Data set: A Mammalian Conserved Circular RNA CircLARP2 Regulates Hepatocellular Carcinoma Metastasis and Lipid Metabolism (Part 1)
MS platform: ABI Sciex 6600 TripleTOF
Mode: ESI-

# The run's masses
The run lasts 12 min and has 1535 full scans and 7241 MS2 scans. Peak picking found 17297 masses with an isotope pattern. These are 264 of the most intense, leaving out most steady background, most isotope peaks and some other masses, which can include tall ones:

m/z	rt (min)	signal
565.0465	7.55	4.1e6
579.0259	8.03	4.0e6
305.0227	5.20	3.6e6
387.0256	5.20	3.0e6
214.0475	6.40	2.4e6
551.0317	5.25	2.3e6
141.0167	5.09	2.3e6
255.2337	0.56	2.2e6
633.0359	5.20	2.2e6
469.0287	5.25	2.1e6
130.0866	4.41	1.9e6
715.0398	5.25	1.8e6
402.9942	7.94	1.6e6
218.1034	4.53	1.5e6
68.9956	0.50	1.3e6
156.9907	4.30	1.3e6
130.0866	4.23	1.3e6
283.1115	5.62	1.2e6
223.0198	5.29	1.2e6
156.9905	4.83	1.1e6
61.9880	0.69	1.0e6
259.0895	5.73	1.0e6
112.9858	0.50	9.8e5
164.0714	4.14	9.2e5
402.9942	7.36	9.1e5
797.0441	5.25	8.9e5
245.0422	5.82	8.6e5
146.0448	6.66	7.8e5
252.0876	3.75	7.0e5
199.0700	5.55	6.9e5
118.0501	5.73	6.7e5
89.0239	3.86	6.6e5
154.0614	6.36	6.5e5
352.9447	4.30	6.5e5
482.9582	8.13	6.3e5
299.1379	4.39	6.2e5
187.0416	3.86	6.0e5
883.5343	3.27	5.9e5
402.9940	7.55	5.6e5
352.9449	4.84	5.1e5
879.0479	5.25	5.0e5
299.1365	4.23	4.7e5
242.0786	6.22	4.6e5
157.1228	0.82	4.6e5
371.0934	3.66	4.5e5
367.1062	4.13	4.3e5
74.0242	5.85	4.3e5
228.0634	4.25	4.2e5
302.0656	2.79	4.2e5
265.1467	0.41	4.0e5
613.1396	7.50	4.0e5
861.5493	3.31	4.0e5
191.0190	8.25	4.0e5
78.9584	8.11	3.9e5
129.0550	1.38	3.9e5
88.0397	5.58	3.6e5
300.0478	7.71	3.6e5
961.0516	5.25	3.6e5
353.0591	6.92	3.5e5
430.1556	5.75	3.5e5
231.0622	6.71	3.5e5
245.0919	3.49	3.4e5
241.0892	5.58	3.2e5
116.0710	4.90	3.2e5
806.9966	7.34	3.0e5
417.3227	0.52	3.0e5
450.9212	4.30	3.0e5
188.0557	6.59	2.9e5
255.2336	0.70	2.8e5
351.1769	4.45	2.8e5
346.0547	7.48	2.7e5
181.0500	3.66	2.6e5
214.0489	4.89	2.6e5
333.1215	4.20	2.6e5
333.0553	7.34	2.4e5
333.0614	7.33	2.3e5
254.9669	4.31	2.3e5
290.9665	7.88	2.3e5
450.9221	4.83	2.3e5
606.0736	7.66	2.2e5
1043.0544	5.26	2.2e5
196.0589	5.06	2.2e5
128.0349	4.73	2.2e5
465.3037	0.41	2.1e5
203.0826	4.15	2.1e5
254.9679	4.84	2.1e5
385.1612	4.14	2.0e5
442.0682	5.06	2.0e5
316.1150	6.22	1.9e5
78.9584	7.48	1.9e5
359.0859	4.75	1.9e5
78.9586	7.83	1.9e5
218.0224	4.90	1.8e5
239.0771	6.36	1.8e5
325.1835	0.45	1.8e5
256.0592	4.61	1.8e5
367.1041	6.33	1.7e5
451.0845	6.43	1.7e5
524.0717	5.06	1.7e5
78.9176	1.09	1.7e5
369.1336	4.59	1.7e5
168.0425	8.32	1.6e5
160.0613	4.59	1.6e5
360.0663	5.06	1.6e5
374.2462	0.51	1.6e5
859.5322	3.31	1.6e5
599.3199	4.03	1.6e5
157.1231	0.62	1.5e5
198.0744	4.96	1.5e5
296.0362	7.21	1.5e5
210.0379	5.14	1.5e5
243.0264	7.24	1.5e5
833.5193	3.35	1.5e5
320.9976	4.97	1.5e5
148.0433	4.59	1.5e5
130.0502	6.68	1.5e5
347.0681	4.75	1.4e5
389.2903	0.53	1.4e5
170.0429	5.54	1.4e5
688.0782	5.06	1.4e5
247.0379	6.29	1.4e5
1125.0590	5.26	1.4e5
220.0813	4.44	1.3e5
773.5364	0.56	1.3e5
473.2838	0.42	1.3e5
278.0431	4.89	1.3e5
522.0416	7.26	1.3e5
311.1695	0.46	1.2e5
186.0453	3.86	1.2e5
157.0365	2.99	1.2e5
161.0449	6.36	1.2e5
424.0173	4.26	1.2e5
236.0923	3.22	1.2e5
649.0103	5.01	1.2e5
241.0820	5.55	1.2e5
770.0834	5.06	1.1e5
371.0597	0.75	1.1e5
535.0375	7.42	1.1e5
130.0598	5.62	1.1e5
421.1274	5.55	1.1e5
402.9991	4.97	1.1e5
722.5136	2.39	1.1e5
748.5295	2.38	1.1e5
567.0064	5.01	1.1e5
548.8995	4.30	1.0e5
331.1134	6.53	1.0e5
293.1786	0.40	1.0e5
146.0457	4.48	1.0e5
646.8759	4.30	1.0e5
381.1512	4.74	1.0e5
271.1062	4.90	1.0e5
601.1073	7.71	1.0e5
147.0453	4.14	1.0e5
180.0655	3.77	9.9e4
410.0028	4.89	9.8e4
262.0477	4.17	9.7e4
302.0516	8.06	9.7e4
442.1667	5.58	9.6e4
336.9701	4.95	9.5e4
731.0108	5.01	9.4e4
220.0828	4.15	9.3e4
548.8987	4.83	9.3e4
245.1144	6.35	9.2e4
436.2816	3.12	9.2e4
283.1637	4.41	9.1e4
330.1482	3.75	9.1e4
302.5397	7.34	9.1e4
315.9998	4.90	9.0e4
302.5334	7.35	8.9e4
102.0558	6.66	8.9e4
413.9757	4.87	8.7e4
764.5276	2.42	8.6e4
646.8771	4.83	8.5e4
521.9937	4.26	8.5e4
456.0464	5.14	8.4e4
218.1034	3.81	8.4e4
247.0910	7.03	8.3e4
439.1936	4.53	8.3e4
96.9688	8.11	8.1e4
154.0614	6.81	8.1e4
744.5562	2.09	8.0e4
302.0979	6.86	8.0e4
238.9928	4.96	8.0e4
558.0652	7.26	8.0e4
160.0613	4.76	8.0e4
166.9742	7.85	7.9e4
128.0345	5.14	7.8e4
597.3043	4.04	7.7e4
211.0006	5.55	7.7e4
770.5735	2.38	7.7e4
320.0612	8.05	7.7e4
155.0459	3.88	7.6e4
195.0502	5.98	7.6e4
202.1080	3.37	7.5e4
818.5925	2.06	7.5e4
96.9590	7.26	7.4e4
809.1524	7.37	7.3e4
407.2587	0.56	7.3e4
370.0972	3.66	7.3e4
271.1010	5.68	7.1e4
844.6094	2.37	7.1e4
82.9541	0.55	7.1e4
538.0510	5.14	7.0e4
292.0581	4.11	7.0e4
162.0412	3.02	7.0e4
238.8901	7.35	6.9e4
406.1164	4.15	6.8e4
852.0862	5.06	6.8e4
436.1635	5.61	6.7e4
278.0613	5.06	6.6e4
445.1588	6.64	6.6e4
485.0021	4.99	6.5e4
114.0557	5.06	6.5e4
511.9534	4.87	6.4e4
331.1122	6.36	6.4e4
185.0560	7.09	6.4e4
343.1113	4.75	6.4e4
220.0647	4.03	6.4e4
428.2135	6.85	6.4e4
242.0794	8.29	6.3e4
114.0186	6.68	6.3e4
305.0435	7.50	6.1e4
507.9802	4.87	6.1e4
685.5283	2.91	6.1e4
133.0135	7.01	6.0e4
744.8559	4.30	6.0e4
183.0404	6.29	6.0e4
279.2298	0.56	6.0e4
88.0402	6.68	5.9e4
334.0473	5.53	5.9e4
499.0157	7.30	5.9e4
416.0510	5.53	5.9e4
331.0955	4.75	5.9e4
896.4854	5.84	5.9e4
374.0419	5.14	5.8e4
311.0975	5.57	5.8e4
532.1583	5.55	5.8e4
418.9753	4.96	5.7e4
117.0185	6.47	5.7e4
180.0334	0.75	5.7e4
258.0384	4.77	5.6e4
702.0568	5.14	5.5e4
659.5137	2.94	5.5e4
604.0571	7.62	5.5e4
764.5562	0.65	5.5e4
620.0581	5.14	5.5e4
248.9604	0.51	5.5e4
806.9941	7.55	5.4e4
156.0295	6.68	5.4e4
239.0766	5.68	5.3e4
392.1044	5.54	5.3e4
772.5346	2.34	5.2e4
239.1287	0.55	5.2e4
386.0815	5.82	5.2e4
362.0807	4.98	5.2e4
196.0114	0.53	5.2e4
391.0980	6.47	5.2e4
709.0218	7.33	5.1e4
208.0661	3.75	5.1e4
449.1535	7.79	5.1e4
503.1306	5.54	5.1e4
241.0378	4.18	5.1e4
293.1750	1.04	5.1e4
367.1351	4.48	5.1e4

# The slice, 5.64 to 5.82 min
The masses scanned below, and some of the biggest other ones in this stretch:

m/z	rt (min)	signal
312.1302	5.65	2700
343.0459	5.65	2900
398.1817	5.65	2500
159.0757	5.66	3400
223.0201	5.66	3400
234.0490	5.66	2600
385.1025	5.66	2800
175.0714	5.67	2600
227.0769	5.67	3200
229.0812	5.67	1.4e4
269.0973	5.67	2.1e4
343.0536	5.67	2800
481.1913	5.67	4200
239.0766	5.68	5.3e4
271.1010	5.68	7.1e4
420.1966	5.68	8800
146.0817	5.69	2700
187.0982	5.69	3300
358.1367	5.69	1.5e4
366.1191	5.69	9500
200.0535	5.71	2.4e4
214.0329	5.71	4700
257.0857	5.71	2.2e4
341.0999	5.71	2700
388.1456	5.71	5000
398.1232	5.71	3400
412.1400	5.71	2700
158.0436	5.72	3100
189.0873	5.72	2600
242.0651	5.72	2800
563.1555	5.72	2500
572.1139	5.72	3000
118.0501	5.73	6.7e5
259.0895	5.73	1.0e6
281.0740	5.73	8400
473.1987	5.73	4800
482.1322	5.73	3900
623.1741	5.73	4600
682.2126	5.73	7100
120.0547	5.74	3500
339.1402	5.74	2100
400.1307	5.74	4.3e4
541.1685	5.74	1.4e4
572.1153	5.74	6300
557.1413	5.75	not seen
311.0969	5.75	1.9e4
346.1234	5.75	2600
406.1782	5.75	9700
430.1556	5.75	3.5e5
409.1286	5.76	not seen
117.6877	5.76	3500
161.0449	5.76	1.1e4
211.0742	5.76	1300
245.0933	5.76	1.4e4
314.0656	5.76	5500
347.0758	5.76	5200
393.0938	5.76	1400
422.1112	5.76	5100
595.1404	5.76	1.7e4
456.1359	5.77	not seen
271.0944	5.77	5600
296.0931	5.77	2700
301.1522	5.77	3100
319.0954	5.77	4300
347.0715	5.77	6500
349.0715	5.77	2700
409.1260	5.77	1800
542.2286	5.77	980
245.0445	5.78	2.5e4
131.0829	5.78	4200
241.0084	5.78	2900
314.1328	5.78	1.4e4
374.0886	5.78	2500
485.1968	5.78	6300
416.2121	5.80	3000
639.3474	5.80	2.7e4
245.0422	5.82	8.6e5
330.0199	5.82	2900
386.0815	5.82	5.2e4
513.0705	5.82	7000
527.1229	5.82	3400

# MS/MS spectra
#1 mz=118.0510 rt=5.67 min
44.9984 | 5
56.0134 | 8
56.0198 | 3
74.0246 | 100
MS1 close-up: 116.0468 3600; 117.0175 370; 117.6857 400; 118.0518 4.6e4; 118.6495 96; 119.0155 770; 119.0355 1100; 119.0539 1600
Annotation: Likely threonine, CC(O)C(N)C(=O)O (C4H9NO3, [M-H]-).
Candidates for C4H9NO3 [M-H]-, with the chance of each: threonine, CC(O)C(N)C(=O)O, p=78%; something else, p=22%
Peak assignments: 74.0246 = C2H4NO2- glycinate; 56.0134 = C2H2NO- (C2H6O2 lost); 44.9984 = CHO2- (C3H7NO lost)

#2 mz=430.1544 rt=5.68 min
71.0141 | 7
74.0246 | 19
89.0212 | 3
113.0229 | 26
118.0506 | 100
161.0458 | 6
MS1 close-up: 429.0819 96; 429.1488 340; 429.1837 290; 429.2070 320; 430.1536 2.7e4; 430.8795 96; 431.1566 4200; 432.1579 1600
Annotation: Tentative composition C15H28NO13-.
Peak assignments: 161.0458 = C6H9O5-; 118.0506 = C4H8NO3-; 113.0229 = C5H5O3-; 74.0246 = C2H4NO2-; 71.0141 = C3H3O2-

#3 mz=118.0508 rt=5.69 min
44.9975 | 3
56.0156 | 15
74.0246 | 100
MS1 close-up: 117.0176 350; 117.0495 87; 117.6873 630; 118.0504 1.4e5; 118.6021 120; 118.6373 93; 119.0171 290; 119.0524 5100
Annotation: Likely threonine, CC(O)C(N)C(=O)O (C4H9NO3, [M-H]-).
Candidates for C4H9NO3 [M-H]-, with the chance of each: threonine, CC(O)C(N)C(=O)O, p=73%; 1-amino-1,3-dihydroxybutan-2-one, CC(O)C(=O)C(N)O, p=5%; CC(O)C(O)C=NO (in silico), p=3%; something else, p=19%
Peak assignments: 74.0246 = C2H4NO2- glycinate

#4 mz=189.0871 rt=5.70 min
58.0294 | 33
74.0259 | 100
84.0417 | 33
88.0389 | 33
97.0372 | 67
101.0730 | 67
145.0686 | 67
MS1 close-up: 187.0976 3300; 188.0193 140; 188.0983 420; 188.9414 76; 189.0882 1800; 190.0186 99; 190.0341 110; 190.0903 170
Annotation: Ion C7H13N2O4-, likely [M-H]- of C7H14N2O4; structure open. This scan alone may not settle the call.
Candidates for C7H14N2O4 [M-H]-, with the chance of each: 2-(3-aminopropanoylamino)-3-hydroxybutanoic acid, CC(O)C(NC(=O)CCN)C(=O)O, p=22%; alanyl-threonine, CC(N)C(=O)NC(C(=O)O)C(C)O, p=17%; 3-hydroxy-2-[[2-(methylamino)acetyl]amino]butanoic acid, CNCC(=O)NC(C(=O)O)C(C)O, p=6%; something else, p=55%
Peak assignments: 101.0730 = C4H9N2O- (C3H4O3 lost); 74.0259 = C2H4NO2-; 58.0294 = C2H4NO-

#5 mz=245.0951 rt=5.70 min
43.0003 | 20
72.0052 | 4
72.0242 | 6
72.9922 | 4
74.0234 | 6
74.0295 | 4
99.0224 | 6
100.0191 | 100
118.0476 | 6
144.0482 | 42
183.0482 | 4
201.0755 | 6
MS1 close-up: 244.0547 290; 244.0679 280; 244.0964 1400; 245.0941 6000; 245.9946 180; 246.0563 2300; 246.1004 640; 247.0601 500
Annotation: Small ions: 74.0234 C2H4NO2-. Candidate ion formulas, none certain: C10H17N2O3S- 0.08. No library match.

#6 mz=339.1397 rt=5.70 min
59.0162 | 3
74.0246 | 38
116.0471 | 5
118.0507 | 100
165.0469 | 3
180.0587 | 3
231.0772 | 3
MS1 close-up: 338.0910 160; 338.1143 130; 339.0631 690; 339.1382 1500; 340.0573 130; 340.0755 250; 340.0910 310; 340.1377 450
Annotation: Small ions: 118.0507 C4H8NO3-, 74.0246 C2H4NO2-. Often a marker: 74.0246 (glycinate); isomers are possible. Candidate ion formulas, none certain: C16H23N2O4S- 0.11. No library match.

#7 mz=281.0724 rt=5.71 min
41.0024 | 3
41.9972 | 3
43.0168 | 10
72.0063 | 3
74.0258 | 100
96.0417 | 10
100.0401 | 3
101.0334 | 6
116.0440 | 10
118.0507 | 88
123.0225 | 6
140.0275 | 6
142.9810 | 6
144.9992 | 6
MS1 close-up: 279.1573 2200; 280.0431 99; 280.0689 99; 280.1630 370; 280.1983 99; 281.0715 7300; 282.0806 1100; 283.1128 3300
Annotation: Small ions: 74.0258 C2H4NO2-. Often a marker: 74.0258 (glycinate); isomers are possible. Candidate ion formulas, none certain: C11H13N4O3S- 0.09. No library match.

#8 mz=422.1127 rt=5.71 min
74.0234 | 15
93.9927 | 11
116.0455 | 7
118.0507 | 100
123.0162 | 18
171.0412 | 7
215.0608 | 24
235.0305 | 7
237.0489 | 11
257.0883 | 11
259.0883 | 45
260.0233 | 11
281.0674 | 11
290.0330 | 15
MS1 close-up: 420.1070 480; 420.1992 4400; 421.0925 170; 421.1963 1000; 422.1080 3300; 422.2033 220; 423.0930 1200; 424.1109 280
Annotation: Small ions: 118.0507 C4H8NO3-, 74.0234 C2H4NO2-. Candidate ion formulas, none certain: C18H21N3O7P- 0.27. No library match.

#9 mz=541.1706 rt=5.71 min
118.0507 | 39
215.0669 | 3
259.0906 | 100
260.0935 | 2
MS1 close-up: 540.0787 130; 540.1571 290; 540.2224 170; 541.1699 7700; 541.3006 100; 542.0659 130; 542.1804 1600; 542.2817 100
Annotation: Small ions: 118.0507 C4H8NO3-. Candidate ion formulas, none certain: C23H29N2O13- 0.10. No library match.

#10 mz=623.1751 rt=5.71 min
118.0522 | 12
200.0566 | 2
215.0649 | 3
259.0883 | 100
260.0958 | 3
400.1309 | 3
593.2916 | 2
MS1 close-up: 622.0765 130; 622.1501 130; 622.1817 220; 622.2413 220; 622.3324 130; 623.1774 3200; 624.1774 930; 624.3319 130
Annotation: Candidate ion formulas, none certain: C24H35N2O15S- 0.10. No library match.

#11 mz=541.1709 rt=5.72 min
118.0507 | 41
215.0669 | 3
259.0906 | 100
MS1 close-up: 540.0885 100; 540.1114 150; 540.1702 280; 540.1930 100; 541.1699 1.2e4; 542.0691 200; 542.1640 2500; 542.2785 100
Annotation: Small ions: 118.0507 C4H8NO3-. Candidate ion formulas, none certain: C23H29N2O13- 0.08. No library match.

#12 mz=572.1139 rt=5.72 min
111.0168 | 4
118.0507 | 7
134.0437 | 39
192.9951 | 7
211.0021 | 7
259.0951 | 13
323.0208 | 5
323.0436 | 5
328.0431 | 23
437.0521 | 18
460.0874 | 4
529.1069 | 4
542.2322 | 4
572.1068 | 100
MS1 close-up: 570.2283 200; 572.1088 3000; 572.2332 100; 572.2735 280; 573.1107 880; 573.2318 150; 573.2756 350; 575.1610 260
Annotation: Small ions: 118.0507 C4H8NO3-. No confident formula. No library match.

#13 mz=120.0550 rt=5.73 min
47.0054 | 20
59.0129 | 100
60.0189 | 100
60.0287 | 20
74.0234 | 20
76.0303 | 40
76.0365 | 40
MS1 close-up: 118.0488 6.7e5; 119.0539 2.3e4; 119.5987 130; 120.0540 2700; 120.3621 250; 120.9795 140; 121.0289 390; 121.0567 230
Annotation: Small ions: 59.0129 C2H3O2-. No confident formula. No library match. The spectrum may be mixed.

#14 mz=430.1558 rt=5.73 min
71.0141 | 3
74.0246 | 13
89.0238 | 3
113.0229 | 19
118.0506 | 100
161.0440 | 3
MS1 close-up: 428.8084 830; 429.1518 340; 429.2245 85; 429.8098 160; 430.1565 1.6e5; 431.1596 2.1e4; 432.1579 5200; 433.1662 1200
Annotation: Tentative composition C15H28NO13-.
Peak assignments: 118.0506 = C4H8NO3-; 113.0229 = C5H5O3-; 74.0246 = C2H4NO2-

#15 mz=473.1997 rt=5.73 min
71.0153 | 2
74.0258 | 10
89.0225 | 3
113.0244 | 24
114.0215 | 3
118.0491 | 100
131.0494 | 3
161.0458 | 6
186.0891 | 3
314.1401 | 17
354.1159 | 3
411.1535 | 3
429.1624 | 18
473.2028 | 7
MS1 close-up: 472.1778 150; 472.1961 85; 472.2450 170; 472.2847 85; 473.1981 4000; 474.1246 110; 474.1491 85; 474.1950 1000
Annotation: Small ions: 113.0244 C5H5O3-, 74.0258 C2H4NO2-. Often a marker: 113.0244 (hexuronic acid or hexose fragment); isomers are possible. No confident formula. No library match.

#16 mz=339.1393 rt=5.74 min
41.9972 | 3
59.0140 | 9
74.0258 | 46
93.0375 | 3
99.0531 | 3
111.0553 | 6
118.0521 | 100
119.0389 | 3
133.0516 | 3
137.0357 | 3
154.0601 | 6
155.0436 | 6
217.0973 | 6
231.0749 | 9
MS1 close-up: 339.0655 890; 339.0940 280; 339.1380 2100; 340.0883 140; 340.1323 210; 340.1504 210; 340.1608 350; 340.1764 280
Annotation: Small ions: 74.0258 C2H4NO2-, 59.0140 C2H3O2-. Often a marker: 74.0258 (glycinate); isomers are possible. No confident formula. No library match.

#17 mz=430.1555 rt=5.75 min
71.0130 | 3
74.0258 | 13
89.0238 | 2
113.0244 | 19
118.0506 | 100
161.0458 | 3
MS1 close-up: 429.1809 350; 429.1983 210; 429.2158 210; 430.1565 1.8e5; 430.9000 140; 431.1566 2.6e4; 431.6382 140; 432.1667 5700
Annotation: Tentative composition C15H28NO13-.
Peak assignments: 118.0506 = C4H8NO3-; 113.0244 = C5H5O3-; 74.0258 = C2H4NO2-

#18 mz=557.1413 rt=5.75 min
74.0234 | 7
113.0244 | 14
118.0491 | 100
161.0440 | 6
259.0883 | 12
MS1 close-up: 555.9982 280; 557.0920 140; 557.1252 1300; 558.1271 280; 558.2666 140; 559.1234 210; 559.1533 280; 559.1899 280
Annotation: Small ions: 113.0244 C5H5O3-, 74.0234 C2H4NO2-. No confident formula. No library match.

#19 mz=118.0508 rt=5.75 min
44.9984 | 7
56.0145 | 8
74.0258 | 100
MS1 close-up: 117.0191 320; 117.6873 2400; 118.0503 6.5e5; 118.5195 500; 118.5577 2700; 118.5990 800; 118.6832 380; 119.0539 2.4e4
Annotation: Likely threonine, CC(O)C(N)C(=O)O (C4H9NO3, [M-H]-).
Candidates for C4H9NO3 [M-H]-, with the chance of each: threonine, CC(O)C(N)C(=O)O, p=73%; 1-amino-1,3-dihydroxybutan-2-one, CC(O)C(=O)C(N)O, p=5%; CC(O)C(O)C=NO (in silico), p=3%; something else, p=19%
Peak assignments: 74.0258 = C2H4NO2- glycinate; 56.0145 = C2H2NO- (C2H6O2 lost); 44.9984 = CHO2- (C3H7NO lost)

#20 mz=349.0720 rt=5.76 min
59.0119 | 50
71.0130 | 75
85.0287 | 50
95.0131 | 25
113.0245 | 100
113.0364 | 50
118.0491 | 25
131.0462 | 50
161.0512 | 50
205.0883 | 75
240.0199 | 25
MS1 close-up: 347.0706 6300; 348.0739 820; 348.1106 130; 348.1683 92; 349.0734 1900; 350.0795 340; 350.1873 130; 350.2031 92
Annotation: Small ions: 113.0245 C5H5O3-, 71.0130 C3H3O2-. Often a marker: 113.0245 (hexuronic acid or hexose fragment); isomers are possible. No confident formula. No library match.

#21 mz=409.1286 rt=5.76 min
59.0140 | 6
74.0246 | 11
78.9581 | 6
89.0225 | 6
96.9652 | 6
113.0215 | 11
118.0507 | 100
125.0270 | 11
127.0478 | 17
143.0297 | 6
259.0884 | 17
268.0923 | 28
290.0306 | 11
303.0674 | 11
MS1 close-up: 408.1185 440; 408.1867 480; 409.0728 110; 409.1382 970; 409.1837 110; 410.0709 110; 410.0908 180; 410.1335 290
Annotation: Small ions: 118.0507 C4H8NO3-, 74.0246 C2H4NO2-, 59.0140 C2H3O2-. No confident formula. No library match.

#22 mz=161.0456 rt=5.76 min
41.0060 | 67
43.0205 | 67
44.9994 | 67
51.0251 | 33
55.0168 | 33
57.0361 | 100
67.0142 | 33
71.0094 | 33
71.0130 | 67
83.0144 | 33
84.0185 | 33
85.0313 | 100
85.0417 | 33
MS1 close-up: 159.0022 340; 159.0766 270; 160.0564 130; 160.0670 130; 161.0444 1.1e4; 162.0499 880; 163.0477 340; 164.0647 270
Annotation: Ion C6H9O5-, likely [M-H]- of C6H10O5; structure open. Some main peaks are unassigned, so the spectrum may be mixed.

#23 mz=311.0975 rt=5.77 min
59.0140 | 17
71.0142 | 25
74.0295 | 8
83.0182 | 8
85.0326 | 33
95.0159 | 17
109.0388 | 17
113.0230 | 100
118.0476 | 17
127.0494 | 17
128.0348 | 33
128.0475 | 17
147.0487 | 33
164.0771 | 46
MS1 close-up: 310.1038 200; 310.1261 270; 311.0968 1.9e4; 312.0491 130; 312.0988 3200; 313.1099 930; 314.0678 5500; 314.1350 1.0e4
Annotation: Ion formula C11H19O10-; adduct and structure open. This scan alone may not settle the call. Some main peaks are unassigned, so the spectrum may be mixed.

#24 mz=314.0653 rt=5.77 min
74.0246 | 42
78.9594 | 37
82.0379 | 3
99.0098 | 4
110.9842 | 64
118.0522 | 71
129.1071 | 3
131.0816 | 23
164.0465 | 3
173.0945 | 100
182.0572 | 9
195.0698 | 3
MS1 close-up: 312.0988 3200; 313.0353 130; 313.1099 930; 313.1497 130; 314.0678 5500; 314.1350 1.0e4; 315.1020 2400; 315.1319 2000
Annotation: Neutral losses: C8H13NO5 to 110.9842. Small ions: 131.0816 C5H11N2O2-, 74.0246 C2H4NO2-. Often a marker: 74.0246 (glycinate); isomers are possible. Candidate ion formulas, none certain: C11H13ClN5O4- 0.15. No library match. The spectrum may be mixed.

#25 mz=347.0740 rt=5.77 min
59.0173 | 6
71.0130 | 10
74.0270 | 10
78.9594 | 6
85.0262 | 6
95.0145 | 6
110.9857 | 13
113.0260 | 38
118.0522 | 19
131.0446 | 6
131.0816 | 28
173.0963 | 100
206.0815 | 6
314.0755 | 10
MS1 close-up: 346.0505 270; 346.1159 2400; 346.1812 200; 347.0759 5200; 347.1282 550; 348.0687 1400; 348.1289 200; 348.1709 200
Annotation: Tentative composition C11H20ClO10-. This ion alone may not settle the call. Some main peaks are unassigned, so the spectrum may be mixed.

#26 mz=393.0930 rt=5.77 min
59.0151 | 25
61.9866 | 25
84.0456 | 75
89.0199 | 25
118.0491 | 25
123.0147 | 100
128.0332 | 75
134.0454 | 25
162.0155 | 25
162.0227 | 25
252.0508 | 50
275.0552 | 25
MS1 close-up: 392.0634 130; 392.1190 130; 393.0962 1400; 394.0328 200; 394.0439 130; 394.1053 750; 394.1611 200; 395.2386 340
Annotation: Tentative composition C15H16F3N2O7-. This ion alone may not settle the call.
Peak assignments: 162.0227 = C2H6F2NO5-; 134.0454 = C4H8NO4-; 128.0332 = C3H5F3NO-; 89.0199 = C4H3F2-; 84.0456 = C4H6NO-

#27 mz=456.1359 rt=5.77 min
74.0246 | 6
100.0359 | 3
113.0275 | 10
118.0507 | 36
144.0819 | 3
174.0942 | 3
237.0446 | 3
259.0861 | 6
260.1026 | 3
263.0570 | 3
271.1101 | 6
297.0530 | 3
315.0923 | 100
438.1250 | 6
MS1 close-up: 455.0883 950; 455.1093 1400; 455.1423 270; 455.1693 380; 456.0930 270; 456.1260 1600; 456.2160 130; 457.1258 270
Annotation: Small ions: 118.0507 C4H8NO3-, 74.0246 C2H4NO2-. No confident formula. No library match.

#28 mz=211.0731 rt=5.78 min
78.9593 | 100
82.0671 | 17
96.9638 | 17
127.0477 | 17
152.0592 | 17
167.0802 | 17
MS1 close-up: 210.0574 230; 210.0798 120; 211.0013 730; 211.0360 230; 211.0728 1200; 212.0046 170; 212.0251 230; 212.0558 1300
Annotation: Small ions: 82.0671 C5H8N-. Candidate ion formulas, none certain: C7H16O5P- 0.09. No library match.

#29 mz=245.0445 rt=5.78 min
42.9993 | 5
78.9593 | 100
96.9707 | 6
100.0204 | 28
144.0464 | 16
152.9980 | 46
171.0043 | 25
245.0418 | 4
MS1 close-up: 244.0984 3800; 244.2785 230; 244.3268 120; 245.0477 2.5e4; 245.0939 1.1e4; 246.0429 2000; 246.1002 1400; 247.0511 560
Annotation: Tentative composition C6H14O8P-. This scan alone may not settle the call. Some main peaks are unassigned, so the spectrum may be mixed.

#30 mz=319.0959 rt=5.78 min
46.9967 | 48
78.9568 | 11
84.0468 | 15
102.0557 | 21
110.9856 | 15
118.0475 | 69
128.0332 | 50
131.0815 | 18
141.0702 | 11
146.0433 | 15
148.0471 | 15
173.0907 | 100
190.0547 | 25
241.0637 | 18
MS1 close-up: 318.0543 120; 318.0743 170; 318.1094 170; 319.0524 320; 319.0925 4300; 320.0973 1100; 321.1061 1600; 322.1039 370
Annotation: Tentative composition C12H19N2O6S-.

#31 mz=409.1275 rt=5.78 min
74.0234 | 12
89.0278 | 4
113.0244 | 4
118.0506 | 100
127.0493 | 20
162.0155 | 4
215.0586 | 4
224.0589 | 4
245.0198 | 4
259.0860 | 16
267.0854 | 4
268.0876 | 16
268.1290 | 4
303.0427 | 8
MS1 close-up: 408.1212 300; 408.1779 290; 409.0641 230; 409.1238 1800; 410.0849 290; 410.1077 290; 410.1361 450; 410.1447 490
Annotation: Small ions: 118.0506 C4H8NO3-, 74.0234 C2H4NO2-. No confident formula. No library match.

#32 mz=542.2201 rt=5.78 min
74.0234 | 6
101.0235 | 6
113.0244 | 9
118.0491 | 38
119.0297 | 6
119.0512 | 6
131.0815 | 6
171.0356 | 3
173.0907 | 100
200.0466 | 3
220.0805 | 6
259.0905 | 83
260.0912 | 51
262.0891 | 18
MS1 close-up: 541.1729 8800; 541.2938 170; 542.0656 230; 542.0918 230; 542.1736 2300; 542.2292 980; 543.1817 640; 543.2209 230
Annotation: Small ions: 131.0815 C5H11N2O2-, 113.0244 C5H5O3-, 74.0234 C2H4NO2-. No confident formula. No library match.

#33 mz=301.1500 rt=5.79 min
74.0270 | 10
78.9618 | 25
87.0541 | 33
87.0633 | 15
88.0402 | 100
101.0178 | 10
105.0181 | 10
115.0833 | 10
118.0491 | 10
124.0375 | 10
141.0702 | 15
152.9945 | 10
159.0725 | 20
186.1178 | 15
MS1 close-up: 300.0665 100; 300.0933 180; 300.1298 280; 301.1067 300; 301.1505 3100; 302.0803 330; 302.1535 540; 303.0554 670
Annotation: Tentatively CC(N)C(=O)NC(C)C(=O)NC(C)C(=O)NC(C)C(=O)O or a related isomer (C12H22N4O5, [M-H]-).
Peak assignments: 88.0402 = C3H6NO2-

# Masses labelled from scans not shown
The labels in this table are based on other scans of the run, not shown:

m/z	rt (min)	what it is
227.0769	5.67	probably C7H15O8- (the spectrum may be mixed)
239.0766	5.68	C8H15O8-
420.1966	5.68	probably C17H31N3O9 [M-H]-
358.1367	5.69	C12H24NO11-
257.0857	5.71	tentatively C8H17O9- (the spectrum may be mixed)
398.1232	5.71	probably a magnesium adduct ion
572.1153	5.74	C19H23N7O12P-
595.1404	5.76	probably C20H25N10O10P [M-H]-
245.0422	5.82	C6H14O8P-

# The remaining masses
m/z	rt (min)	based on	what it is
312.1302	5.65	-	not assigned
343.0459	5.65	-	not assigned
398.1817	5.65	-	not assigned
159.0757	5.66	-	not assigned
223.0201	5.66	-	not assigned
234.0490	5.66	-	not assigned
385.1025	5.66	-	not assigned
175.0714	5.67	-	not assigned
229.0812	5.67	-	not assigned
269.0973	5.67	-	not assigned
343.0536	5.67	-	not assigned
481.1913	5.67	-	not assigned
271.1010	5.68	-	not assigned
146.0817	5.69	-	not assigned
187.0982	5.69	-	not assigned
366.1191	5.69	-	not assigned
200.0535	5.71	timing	probably [M-H+CH3COONa]- of the molecule that gives 118.0501 (likely threonine)
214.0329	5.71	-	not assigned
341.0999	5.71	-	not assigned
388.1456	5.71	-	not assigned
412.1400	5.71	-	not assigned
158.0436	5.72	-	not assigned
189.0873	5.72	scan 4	probably C7H14N2O4 [M-H]-
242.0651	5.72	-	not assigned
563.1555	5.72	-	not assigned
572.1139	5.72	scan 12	not assigned
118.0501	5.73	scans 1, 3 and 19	likely threonine, C4H9NO3 [M-H]-
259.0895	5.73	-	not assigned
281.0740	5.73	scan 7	not assigned
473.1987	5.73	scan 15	not assigned
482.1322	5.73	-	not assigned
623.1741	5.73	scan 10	not assigned
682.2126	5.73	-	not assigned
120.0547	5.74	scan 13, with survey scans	probably an isotope peak of 118.0501
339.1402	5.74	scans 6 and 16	not assigned
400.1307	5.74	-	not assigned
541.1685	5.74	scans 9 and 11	not assigned
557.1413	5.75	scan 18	not assigned
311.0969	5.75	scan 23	probably C11H19O10- (the spectrum may be mixed)
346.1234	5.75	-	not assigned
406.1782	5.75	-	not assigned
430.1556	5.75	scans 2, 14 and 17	tentatively C15H28NO13-
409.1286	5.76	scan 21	not assigned
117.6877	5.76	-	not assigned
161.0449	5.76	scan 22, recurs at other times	probably C6H10O5 [M-H]- (the spectrum may be mixed) (perhaps background, or a peak's tail)
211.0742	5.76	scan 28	not assigned
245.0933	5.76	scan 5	not assigned
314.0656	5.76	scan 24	not assigned
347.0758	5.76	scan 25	tentatively C11H20ClO10- (the spectrum may be mixed)
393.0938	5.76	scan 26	tentatively C15H16F3N2O7-
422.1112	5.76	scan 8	not assigned
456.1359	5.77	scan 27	not assigned
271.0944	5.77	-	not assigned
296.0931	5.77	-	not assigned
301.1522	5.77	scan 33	tentatively CC(N)C(=O)NC(C)C(=O)NC(C)C(=O)NC(C)C(=O)O or an isomer, C12H22N4O5 [M-H]-
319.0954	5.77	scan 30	tentatively C12H19N2O6S-
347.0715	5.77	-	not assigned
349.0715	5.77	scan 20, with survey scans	probably an isotope peak of 347.0715
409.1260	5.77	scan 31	not assigned
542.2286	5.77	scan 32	not assigned
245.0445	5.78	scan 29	tentatively C6H14O8P- (the spectrum may be mixed)
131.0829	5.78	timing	probably an in-source fragment of the molecule that gives 319.0954 (tentatively C12H19N2O6S-)
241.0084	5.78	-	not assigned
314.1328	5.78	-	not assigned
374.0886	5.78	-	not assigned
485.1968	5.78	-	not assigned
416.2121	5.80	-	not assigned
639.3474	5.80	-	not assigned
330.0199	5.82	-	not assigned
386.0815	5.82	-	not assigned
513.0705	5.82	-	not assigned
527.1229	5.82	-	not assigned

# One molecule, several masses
- At 5.73 min, 2 masses probably come from one molecule, likely threonine (C4H9NO3): 118.0501 [M-H]- and 200.0535 [M-H+CH3COONa]-.